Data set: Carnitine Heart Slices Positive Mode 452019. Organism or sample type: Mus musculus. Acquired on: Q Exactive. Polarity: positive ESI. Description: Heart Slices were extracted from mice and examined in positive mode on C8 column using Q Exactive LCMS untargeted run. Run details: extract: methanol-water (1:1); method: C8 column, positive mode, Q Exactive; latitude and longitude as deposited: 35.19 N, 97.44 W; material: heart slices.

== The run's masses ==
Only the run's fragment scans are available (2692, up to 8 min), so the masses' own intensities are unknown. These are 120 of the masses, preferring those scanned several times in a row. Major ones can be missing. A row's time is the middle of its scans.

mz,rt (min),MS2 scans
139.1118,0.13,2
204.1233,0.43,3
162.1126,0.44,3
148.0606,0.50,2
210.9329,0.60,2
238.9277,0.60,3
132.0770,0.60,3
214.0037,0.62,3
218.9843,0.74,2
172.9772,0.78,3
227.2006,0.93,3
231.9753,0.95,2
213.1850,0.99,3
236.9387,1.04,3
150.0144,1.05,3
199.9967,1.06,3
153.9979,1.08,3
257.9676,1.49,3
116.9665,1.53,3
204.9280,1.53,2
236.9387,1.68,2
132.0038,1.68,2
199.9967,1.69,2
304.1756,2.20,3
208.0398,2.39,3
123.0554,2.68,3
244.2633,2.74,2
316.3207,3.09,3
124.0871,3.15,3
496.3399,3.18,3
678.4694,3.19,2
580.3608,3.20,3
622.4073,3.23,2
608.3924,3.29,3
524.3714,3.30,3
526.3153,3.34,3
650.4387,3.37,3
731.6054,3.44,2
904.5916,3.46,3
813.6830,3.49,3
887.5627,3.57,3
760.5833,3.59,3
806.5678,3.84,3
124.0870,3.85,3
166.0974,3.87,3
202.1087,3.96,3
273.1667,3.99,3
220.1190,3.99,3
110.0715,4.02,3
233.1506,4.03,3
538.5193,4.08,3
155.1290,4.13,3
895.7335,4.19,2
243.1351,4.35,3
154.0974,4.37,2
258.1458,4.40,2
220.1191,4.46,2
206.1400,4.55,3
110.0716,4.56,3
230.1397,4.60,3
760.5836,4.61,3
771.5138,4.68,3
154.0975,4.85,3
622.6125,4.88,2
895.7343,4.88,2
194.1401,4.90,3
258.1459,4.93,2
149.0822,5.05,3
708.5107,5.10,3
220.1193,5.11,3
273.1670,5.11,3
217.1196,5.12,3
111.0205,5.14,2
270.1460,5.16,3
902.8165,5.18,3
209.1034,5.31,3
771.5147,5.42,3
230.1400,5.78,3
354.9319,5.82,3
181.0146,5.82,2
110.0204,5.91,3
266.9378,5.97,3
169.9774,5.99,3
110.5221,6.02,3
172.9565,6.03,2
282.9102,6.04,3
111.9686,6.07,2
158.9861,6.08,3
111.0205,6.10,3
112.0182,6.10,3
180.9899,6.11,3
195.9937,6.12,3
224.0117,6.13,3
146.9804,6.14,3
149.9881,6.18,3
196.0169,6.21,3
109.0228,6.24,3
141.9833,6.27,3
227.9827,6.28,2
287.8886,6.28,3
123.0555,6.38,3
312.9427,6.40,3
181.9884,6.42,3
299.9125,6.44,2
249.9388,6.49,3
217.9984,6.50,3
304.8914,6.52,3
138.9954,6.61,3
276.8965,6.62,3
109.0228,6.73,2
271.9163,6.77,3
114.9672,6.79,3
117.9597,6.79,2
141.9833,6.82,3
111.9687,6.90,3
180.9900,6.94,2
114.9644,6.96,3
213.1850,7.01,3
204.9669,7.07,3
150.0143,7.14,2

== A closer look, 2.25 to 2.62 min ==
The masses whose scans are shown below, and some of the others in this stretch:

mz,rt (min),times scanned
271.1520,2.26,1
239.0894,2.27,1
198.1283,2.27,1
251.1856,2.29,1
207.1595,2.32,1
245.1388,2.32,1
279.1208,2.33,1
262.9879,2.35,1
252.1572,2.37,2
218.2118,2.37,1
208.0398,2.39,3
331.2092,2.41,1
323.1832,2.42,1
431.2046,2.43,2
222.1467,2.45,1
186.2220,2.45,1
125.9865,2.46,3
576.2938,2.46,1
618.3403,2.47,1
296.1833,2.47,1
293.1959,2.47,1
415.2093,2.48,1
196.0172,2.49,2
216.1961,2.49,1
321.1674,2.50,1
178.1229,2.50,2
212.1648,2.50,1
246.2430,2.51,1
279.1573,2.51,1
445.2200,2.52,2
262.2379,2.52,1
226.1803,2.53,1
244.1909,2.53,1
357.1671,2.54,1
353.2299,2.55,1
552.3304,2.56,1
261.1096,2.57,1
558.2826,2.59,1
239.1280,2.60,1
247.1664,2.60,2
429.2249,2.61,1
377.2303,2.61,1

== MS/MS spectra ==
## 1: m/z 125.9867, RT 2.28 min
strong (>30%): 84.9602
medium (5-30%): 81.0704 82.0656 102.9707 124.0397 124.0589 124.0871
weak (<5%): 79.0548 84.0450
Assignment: No formula scored well. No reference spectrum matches.

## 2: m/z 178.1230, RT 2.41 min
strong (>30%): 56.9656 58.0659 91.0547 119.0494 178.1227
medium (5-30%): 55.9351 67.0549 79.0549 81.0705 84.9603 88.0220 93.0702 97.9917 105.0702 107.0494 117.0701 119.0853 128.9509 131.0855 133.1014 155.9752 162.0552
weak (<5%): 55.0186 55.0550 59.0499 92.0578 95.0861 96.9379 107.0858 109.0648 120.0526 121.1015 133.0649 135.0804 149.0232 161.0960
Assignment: Tentative composition C11H16NO+.
Peak assignments:
- 55.0186 C3H3O+
- 55.0550 C4H7+
- 58.0659 C3H8N+
- 59.0499 C3H7O+
- 67.0549 C5H7+
- 79.0549 C6H7+ loss of C5H9NO
- 81.0705 C6H9+ loss of C5H7NO
- 91.0547 C7H7+ loss of C4H9NO
- 93.0702 C7H9+ loss of C4H7NO
- 95.0861 C7H11+ loss of C4H5NO
- 105.0702 C8H9+ loss of C3H7NO
- 107.0494 C7H7O+ loss of C4H9N
- 107.0858 C8H11+ loss of C3H5NO
- 109.0648 C7H9O+ loss of C4H7N
- 117.0701 C9H9+ loss of C2H7NO
- 119.0494 C8H7O+ loss of C3H9N
- 119.0853 C9H11+ loss of C2H5NO
- 121.1015 C9H13+ loss of C2H3NO
- 131.0855 C10H11+ loss of CH5NO
- 133.0649 C9H9O+ loss of C2H7N
- 133.1014 C10H13+ loss of CH3NO
- 135.0804 C9H11O+ loss of C2H5N
- 161.0960 C11H13O+ loss of NH3
- 178.1227 C11H16NO+ precursor

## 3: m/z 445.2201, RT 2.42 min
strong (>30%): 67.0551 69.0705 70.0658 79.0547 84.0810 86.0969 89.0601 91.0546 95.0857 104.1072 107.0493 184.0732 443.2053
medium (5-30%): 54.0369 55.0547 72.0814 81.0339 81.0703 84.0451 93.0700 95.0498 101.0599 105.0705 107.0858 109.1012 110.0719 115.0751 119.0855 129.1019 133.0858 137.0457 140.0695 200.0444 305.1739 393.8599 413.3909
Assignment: Small ions: 119.0855 C9H11+, 110.0719 C5H8N3+, 109.1012 C8H13+, 107.0858 C8H11+, 107.0493 C7H7O+, 105.0705 C8H9+, 104.1072 C5H14NO+, 101.0599 C5H9O2+, 95.0857 C7H11+, 95.0498 C6H7O+, 93.0700 C7H9+, 91.0546 C7H7+, 89.0601 C4H9O2+, 86.0969 C5H12N+, 84.0810 C5H10N+, 84.0451 C4H6NO+, 81.0703 C6H9+, 81.0339 C5H5O+, 79.0547 C6H7+, 72.0814 C4H10N+, 70.0658 C4H8N+, 69.0705 C5H9+, 67.0551 C5H7+, 55.0547 C4H7+. Often a marker: 110.0719 (histidine immonium), 104.1072 (choline), 91.0546 (benzyl or tropylium); isomers are possible. No formula scored well. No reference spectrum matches.

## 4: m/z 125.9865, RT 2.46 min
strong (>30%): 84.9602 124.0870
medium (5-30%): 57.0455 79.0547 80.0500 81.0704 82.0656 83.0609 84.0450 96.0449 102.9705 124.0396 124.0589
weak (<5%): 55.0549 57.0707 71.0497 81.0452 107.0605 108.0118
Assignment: No formula scored well. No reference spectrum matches.

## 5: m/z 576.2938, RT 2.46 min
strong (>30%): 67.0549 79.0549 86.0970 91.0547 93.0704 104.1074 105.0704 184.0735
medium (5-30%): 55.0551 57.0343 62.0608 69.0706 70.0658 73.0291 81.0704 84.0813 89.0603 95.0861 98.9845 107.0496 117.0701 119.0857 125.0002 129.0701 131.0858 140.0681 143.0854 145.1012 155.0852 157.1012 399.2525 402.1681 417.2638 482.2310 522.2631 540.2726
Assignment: Precursor loses 3 H2O to 522.2631. Candidate ion formulas, none certain: C27H47NO10P+, score 0.53; C32H43NNaO7+, score 0.13. The first would be C27H46NO10P as [M+H]+. If C27H47NO10P+: fragments: 540.2726 C27H43NO8P+, 522.2631 C27H41NO7P+, 482.2310 C24H37NO7P+, 402.1681 C18H29NO7P+, 399.2525 C18H40O7P+, 184.0735 C5H15NO4P+, 157.1012 C12H13+, 155.0852 C12H11+, 145.1012 C11H13+, 143.0854 C11H11+, 131.0858 C10H11+, 129.0701 C10H9+, 125.0002 C2H6O4P+, 119.0857 C9H11+, 117.0701 C9H9+, 107.0496 C7H7O+, 105.0704 C8H9+, 104.1074 C5H14NO+, 98.9845 H4O4P+, 95.0861 C7H11+, 93.0704 C7H9+, 91.0547 C7H7+, 89.0603 C4H9O2+, 86.0970 C5H12N+, 84.0813 C5H10N+, 81.0704 C6H9+, 79.0549 C6H7+, 73.0291 C3H5O2+, 70.0658 C4H8N+, 69.0706 C5H9+, 67.0549 C5H7+, 62.0608 C2H8NO+, 57.0343 C3H5O+, 55.0551 C4H7+. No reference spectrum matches.

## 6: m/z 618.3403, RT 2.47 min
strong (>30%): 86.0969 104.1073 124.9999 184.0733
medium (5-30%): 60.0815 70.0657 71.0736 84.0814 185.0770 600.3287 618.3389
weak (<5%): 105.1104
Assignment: C30H53NO10P+; most likely C30H52NO10P as [M+H]+. No structure assigned.
Peak assignments:
- 60.0815 C3H10N+
- 70.0657 C4H8N+
- 84.0814 C5H10N+
- 86.0969 C5H12N+
- 104.1073 C5H14NO+
- 124.9999 C2H6O4P+
- 184.0733 C5H15NO4P+
- 618.3389 C30H53NO10P+ precursor

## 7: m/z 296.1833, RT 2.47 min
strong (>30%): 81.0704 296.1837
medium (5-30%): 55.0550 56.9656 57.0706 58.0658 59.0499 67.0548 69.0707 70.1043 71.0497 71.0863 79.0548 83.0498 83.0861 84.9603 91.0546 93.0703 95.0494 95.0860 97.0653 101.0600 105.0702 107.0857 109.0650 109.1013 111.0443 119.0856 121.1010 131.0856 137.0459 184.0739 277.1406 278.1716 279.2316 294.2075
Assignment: The ion is C14H27NNaO4+. This ion alone may not settle the call.
Peak assignments:
- 55.0550 C4H7+
- 57.0706 C4H9+
- 58.0658 C3H8N+
- 59.0499 C3H7O+
- 67.0548 C5H7+
- 69.0707 C5H9+
- 71.0497 C4H7O+
- 71.0863 C5H11+
- 79.0548 C6H7+
- 81.0704 C6H9+
- 83.0498 C5H7O+
- 83.0861 C6H11+
- 91.0546 C7H7+
- 93.0703 C7H9+
- 95.0494 C6H7O+
- 95.0860 C7H11+
- 97.0653 C6H9O+
- 101.0600 C5H9O2+
- 105.0702 C8H9+
- 107.0857 C8H11+
- 109.0650 C7H9O+
- 109.1013 C8H13+
- 111.0443 C6H7O2+
- 119.0856 C9H11+
- 121.1010 C9H13+
- 131.0856 C10H11+
- 296.1837 C14H27NNaO4+ precursor

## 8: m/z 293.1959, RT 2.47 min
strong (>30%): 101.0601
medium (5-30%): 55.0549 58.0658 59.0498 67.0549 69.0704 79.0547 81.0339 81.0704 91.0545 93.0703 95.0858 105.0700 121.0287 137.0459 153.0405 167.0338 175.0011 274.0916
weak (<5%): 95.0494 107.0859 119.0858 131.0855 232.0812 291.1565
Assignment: C14H29O6+; most likely C14H28O6 as [M+H]+. No structure assigned.
Peak assignments:
- 55.0549 C4H7+
- 59.0498 C3H7O+
- 67.0549 C5H7+
- 69.0704 C5H9+
- 79.0547 C6H7+
- 81.0339 C5H5O+
- 81.0704 C6H9+
- 91.0545 C7H7+
- 93.0703 C7H9+
- 95.0494 C6H7O+
- 95.0858 C7H11+
- 101.0601 C5H9O2+
- 105.0700 C8H9+
- 107.0859 C8H11+
- 119.0858 C9H11+
- 121.0287 C7H5O2+
- 131.0855 C10H11+
- 153.0405 C4H9O6+

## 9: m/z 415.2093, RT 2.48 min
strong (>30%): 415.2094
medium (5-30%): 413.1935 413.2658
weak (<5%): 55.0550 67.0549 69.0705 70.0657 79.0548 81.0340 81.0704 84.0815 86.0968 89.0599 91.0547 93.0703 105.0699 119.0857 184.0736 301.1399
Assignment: Small ions: 93.0703 C7H9+, 91.0547 C7H7+, 86.0968 C5H12N+, 84.0815 C5H10N+, 81.0704 C6H9+, 81.0340 C5H5O+, 79.0548 C6H7+, 70.0657 C4H8N+, 67.0549 C5H7+, 55.0550 C4H7+. No formula scored well. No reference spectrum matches.

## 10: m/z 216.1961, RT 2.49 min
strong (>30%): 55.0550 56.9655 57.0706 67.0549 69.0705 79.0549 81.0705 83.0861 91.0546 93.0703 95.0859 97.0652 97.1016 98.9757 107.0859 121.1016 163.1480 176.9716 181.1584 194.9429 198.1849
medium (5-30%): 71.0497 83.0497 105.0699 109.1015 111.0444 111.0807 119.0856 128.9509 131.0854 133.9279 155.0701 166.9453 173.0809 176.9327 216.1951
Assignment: C12H26NO2+; most likely C12H22O2 as [M+NH4]+. No structure assigned.
Peak assignments:
- 55.0550 C4H7+
- 57.0706 C4H9+
- 67.0549 C5H7+
- 69.0705 C5H9+
- 71.0497 C4H7O+
- 79.0549 C6H7+
- 81.0705 C6H9+
- 83.0497 C5H7O+
- 83.0861 C6H11+
- 91.0546 C7H7+
- 93.0703 C7H9+
- 95.0859 C7H11+
- 97.0652 C6H9O+
- 97.1016 C7H13+
- 105.0699 C8H9+
- 107.0859 C8H11+
- 109.1015 C8H13+
- 111.0807 C7H11O+
- 121.1016 C9H13+
- 163.1480 C12H19+ loss of 2 H2O + NH3
- 181.1584 C12H21O+ loss of H2O + NH3
- 216.1951 C12H26NO2+ precursor
Candidates for C12H22O2 [M+NH4]+, with the chance of each:
- gamma-Dodecalactone, CCCCCCCCC1CCC(=O)O1 10%
- decaen-1-yl acetate, CCCCCCCCC=COC(C)=O 5%
- not listed 85%

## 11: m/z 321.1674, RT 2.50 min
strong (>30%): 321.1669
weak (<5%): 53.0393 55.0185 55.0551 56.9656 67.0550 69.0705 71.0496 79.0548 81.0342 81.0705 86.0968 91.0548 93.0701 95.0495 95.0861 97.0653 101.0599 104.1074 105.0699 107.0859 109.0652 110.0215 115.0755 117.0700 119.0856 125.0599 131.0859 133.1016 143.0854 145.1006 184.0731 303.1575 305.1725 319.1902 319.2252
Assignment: Precursor loses H2O to 303.1575. Small ions: 133.1016 C10H13+, 131.0859 C10H11+, 125.0599 C7H9O2+, 119.0856 C9H11+, 117.0700 C9H9+, 115.0755 C6H11O2+, 109.0652 C7H9O+, 107.0859 C8H11+, 105.0699 C8H9+, 104.1074 C5H14NO+, 101.0599 C5H9O2+, 97.0653 C6H9O+, 95.0861 C7H11+, 95.0495 C6H7O+, 93.0701 C7H9+, 91.0548 C7H7+, 86.0968 C5H12N+, 81.0705 C6H9+, 81.0342 C5H5O+, 79.0548 C6H7+, 71.0496 C4H7O+, 69.0705 C5H9+, 67.0550 C5H7+, 55.0185 C3H3O+, 53.0393 C4H5+. Often a marker: 104.1074 (choline), 91.0548 (benzyl or tropylium); isomers are possible. No formula scored well. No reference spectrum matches.

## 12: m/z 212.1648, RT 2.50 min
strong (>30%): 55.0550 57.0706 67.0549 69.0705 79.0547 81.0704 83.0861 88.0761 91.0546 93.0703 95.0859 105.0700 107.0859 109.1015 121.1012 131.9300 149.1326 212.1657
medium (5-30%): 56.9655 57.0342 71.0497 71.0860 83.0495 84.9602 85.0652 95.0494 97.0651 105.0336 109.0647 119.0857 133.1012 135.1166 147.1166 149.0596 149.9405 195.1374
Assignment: The ion is C12H22NO2+.
Peak assignments:
- 55.0550 C4H7+
- 57.0342 C3H5O+
- 57.0706 C4H9+
- 67.0549 C5H7+
- 69.0705 C5H9+
- 71.0497 C4H7O+
- 71.0860 C5H11+
- 79.0547 C6H7+
- 81.0704 C6H9+
- 83.0495 C5H7O+
- 83.0861 C6H11+
- 85.0652 C5H9O+
- 91.0546 C7H7+
- 93.0703 C7H9+
- 95.0494 C6H7O+
- 95.0859 C7H11+
- 97.0651 C6H9O+
- 105.0336 C7H5O+
- 105.0700 C8H9+
- 107.0859 C8H11+
- 109.0647 C7H9O+
- 109.1015 C8H13+
- 119.0857 C9H11+
- 121.1012 C9H13+ loss of C3H9NO2
- 133.1012 C10H13+
- 135.1166 C10H15+ loss of C2H7NO2
- 147.1166 C11H15+
- 149.1326 C11H17+ loss of CH5NO2
- 212.1657 C12H22NO2+ precursor

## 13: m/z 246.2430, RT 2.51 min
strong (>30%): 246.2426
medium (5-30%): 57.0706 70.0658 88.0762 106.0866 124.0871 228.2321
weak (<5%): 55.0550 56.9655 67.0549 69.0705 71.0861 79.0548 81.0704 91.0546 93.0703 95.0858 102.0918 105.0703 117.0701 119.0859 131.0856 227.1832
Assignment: The ion is C14H32NO2+.
Peak assignments:
- 55.0550 C4H7+
- 57.0706 C4H9+
- 67.0549 C5H7+
- 69.0705 C5H9+
- 71.0861 C5H11+
- 79.0548 C6H7+
- 81.0704 C6H9+
- 93.0703 C7H9+
- 95.0858 C7H11+
- 228.2321 C14H30NO+ loss of H2O
- 246.2426 C14H32NO2+ precursor

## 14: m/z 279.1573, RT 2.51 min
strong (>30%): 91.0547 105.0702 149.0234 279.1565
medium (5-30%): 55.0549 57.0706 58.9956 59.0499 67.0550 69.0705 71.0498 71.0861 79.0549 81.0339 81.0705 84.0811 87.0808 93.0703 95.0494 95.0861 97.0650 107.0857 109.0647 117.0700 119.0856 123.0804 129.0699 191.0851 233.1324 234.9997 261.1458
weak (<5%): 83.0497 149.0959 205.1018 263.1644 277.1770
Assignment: Small ions: 129.0699 C10H9+, 119.0856 C9H11+, 117.0700 C9H9+, 107.0857 C8H11+, 97.0650 C6H9O+, 95.0861 C7H11+, 95.0494 C6H7O+, 93.0703 C7H9+, 87.0808 C5H11O+, 84.0811 C5H10N+, 83.0497 C5H7O+, 81.0705 C6H9+, 81.0339 C5H5O+, 79.0549 C6H7+, 71.0861 C5H11+, 71.0498 C4H7O+, 69.0705 C5H9+, 67.0550 C5H7+, 59.0499 C3H7O+, 57.0706 C4H9+, 55.0549 C4H7+. Often a marker: 84.0811 (lysine or pipecolate immonium); isomers are possible. No formula scored well. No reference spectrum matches.

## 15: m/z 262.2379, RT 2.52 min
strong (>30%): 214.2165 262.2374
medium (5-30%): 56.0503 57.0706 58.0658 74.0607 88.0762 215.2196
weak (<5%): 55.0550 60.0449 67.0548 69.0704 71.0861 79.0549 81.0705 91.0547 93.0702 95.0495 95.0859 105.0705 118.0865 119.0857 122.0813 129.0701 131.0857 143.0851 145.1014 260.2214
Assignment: Tentatively N,N-bis(2-hydroxyethyl)decan-1-amine oxide, CCCCCCCCCC[N+]([O-])(CCO)CCO or a related isomer (C14H31NO3, [M+H]+). This scan alone may not settle the call.
Peak assignments:
- 55.0550 C4H7+
- 56.0503 C3H6N+
- 57.0706 C4H9+
- 58.0658 C3H8N+
- 60.0449 C2H6NO+
- 67.0548 C5H7+
- 69.0704 C5H9+
- 71.0861 C5H11+
- 74.0607 C3H8NO+
- 79.0549 C6H7+
- 81.0705 C6H9+
- 88.0762 C4H10NO+
- 91.0547 C7H7+
- 93.0702 C7H9+
- 95.0495 C6H7O+
- 95.0859 C7H11+
- 105.0705 C8H9+
- 118.0865 C5H12NO2+
- 119.0857 C9H11+
- 122.0813 C4H12NO3+
- 214.2165 C13H28NO+ loss of CH4O2
- 262.2374 C14H32NO3+ precursor

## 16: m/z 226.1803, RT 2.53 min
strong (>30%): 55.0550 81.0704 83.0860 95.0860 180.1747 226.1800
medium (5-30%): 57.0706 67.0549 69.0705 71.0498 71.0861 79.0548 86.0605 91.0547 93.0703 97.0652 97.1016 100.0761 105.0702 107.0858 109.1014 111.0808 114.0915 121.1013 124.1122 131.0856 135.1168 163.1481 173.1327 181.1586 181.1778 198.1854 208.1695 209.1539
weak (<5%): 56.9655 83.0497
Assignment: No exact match. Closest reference: FA 13:1;O2 ([M+H-H2O]+ 227.1642), shifted by -0.9840 (+HN -O). That gives C13H24NO2+. Probably O replaced by NH (such as acid to amide); the site is not known. The link is tentative.
Peak assignments:
- 55.0550 C4H7+
- 57.0706 C4H9+
- 67.0549 C5H7+
- 69.0705 C5H9+
- 71.0498 C4H7O+
- 71.0861 C5H11+
- 79.0548 C6H7+
- 81.0704 C6H9+
- 83.0497 C5H7O+
- 83.0860 C6H11+
- 93.0703 C7H9+
- 95.0860 C7H11+
- 97.0652 C6H9O+
- 97.1016 C7H13+
- 100.0761 C5H10NO+
- 107.0858 C8H11+
- 109.1014 C8H13+
- 111.0808 C7H11O+
- 114.0915 C6H12NO+
- 121.1013 C9H13+
- 124.1122 C8H14N+
- 135.1168 C10H15+ loss of C3H9NO2
- 163.1481 C12H19+ loss of CH5NO2
- 180.1747 C12H22N+ loss of CH2O2
- 181.1586 C12H21O+ loss of CH3NO
- 226.1800 C13H24NO2+ precursor

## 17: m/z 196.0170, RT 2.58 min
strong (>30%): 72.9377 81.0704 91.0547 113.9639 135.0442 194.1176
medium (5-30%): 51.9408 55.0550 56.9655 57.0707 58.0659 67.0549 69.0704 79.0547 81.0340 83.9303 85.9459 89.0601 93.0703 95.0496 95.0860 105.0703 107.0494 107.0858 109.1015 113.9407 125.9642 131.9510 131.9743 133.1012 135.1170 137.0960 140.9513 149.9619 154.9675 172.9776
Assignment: Small ions: 107.0494 C7H7O+, 95.0496 C6H7O+, 91.0547 C7H7+, 81.0340 C5H5O+, 79.0547 C6H7+. Often a marker: 91.0547 (benzyl or tropylium); isomers are possible. No formula scored well. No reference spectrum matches.

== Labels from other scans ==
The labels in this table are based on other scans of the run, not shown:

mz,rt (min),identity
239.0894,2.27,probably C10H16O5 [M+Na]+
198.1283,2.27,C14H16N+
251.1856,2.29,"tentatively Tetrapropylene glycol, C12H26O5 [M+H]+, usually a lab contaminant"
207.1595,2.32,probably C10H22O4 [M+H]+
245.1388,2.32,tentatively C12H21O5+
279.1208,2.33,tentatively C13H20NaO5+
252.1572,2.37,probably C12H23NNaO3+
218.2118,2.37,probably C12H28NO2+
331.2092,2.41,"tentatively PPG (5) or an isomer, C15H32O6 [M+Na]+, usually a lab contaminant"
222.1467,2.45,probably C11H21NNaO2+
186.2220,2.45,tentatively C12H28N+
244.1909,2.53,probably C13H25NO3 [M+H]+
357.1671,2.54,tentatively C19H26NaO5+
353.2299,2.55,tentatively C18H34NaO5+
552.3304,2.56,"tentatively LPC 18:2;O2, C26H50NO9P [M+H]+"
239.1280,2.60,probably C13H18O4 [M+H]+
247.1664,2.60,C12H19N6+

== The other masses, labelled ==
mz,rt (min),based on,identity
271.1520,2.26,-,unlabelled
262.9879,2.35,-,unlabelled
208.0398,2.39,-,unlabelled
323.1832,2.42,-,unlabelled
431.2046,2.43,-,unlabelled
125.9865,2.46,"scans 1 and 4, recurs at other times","unlabelled (perhaps background, or a peak's tail)"
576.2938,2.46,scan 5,unlabelled
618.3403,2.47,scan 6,probably C30H52NO10P [M+H]+
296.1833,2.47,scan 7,probably C14H27NNaO4+
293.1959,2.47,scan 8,probably C14H28O6 [M+H]+
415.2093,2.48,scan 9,unlabelled
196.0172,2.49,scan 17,unlabelled
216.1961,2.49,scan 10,probably C12H22O2 [M+NH4]+
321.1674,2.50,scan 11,unlabelled
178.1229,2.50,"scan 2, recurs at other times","tentatively C11H16NO+ (perhaps background, or a peak's tail)"
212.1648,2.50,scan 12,C12H22NO2+
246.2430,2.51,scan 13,C14H32NO2+
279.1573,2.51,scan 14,unlabelled
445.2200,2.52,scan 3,unlabelled
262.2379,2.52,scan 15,"tentatively N,N-bis(2-hydroxyethyl)decan-1-amine oxide or an isomer, C14H31NO3 [M+H]+, usually a lab contaminant"
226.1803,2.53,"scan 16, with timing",probably [M+H-H2O]+ of the molecule that gives 244.1909 (C13H25NO3)
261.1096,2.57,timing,probably [M+Na]+ of the molecule that gives 239.1280 (C13H18O4)
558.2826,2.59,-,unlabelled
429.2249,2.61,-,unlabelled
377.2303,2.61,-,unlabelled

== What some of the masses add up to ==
- At 2.53 min, 2 masses probably come from one molecule, C13H25NO3: 244.1909 [M+H]+ and 226.1803 [M+H-H2O]+.
- At 2.60 min, 2 masses probably come from one molecule, C13H18O4: 239.1280 [M+H]+ and 261.1096 [M+Na]+.